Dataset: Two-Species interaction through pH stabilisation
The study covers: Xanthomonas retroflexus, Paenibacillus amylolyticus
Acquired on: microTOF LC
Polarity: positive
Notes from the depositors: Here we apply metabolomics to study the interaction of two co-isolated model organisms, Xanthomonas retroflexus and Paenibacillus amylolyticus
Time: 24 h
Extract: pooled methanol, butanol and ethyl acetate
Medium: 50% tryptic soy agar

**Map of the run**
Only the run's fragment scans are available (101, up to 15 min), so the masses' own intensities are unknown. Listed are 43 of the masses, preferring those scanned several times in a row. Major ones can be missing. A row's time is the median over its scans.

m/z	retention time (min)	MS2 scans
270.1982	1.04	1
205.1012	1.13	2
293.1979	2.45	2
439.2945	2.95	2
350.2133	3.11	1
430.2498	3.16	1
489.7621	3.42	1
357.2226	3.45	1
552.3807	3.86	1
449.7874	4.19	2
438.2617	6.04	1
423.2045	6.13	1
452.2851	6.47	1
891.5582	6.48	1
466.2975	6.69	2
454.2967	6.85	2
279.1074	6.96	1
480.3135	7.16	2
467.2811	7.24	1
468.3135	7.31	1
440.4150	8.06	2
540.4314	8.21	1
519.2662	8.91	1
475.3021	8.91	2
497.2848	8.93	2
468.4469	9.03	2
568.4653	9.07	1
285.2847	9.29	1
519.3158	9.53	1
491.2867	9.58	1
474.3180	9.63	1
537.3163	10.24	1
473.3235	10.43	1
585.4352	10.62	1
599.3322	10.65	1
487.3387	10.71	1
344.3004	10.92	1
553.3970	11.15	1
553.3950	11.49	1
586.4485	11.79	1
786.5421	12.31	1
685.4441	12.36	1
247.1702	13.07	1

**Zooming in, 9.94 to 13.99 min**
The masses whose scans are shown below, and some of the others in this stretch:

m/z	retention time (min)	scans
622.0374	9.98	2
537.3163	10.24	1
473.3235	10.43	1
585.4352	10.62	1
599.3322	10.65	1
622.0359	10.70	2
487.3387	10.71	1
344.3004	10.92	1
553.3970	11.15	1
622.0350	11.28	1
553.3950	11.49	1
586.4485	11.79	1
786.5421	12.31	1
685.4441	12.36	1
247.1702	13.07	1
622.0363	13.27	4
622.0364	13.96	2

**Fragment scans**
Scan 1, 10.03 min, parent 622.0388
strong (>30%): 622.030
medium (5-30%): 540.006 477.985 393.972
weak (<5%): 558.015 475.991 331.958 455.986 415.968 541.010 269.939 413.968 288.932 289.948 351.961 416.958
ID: Reads as inorganic or metal-containing ion. This scan alone may not settle the call.

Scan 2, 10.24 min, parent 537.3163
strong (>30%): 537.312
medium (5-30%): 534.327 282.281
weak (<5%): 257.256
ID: Ion formula probably C31H47NaO4P+. Another ion of the same compound would help confirm this.

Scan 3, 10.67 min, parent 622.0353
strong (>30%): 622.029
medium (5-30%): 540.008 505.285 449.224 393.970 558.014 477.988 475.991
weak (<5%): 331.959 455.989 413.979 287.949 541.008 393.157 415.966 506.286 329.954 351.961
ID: Reads as inorganic or metal-containing ion. This scan alone may not settle the call.

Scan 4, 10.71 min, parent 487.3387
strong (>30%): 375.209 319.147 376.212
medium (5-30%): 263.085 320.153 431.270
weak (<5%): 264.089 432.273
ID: Ion C30H48O3P+, likely [M+H]+ of C30H47O3P; structure open. Class: Benzene and substituted derivatives.
Annotated peaks: 431.270: C26H40O3P+ loss of C4H8 | 375.209: C22H32O3P+ | 319.147: C18H24O3P+
Structure candidates for C30H47O3P [M+H]+, most likely first: CCP(=O)(Oc1ccc(C(C)(C)C)cc1C(C)(C)C)Oc1ccc(C(C)(C)C)cc1C(C)(C)C (in silico), p=0.13 | bis(2,4-ditert-butylphenyl) ethyl phosphite, CCOP(Oc1ccc(C(C)(C)C)cc1C(C)(C)C)Oc1ccc(C(C)(C)C)cc1C(C)(C)C, p=0.06 | bis(2,4-ditert-butyl-6-methylphenyl) hydrogen phosphite, Cc1cc(C(C)(C)C)cc(C(C)(C)C)c1OP(O)Oc1c(C)cc(C(C)(C)C)cc1C(C)(C)C, p=0.04 | not listed, p=0.77

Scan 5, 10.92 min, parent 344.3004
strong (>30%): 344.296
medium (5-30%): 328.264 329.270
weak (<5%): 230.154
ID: Ion formula probably C23H38NO+.
Annotated peaks: 344.296: C23H38NO+ (precursor) | 328.264: C22H34NO+ loss of CH4 | 230.154: C15H20NO+

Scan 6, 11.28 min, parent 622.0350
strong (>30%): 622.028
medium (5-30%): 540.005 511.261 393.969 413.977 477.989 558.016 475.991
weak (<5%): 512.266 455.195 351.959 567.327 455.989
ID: Reads as inorganic or metal-containing ion. This scan alone may not settle the call.

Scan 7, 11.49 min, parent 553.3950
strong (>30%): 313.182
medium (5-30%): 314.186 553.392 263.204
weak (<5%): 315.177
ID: Ion formula probably C30H58NaO5S+. This scan alone may not settle the call.
Structure candidates for C30H58O5S [M+Na]+, most likely first: Didodecyl 3,3'-sulphinylbispropionate, CCCCCCCCCCCCOC(=O)CC[S+]([O-])CCC(=O)OCCCCCCCCCCCC, p=0.20 | not listed, p=0.80

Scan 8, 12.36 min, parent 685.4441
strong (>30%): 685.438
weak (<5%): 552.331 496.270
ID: Tentatively Tris(2,4-di-tert-butylphenyl)phosphate, CC(C)(C)c1ccc(OP(=O)(Oc2ccc(C(C)(C)C)cc2C(C)(C)C)Oc2ccc(C(C)(C)C)cc2C(C)(C)C)c(C(C)(C)C)c1 (C42H63O4P, [M+Na]+). Another ion of the same compound would help confirm this.

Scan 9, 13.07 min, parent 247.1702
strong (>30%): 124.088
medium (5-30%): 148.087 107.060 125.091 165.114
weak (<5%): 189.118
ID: Ion formula probably C12H19N6+.
Annotated peaks: 165.114: C8H13N4+ loss of C4H6N2 | 148.087: C8H10N3+ loss of C4H9N3 | 124.088: C6H10N3+ | 107.060: C6H7N2+

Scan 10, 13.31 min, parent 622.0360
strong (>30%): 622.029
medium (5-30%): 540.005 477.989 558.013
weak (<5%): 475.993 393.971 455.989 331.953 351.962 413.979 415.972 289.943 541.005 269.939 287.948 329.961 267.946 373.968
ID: Reads as inorganic or metal-containing ion. This scan alone may not settle the call.

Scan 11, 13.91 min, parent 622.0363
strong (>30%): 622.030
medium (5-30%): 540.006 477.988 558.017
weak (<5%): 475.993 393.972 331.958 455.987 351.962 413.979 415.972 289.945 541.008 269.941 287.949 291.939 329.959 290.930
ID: Reads as inorganic or metal-containing ion. This scan alone may not settle the call.

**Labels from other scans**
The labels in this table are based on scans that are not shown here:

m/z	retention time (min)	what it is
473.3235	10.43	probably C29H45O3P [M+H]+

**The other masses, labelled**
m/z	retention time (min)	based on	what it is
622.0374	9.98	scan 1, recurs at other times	probably an inorganic or metal-containing ion (perhaps background, or a peak's tail)
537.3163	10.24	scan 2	tentatively C31H47NaO4P+
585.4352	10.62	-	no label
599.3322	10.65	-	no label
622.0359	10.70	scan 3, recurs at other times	probably an inorganic or metal-containing ion (perhaps background, or a peak's tail)
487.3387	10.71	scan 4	probably C30H47O3P [M+H]+
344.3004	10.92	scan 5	tentatively C23H38NO+
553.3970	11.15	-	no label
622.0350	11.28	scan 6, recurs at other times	probably an inorganic or metal-containing ion (perhaps background, or a peak's tail)
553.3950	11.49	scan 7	tentatively C30H58NaO5S+
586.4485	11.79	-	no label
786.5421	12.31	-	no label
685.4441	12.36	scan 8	tentatively Tris(2,4-di-tert-butylphenyl)phosphate, C42H63O4P [M+Na]+, usually a lab contaminant
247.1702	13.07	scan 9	tentatively C12H19N6+
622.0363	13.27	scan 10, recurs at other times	probably an inorganic or metal-containing ion (perhaps background, or a peak's tail)
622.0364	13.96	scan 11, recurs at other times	probably an inorganic or metal-containing ion (perhaps background, or a peak's tail)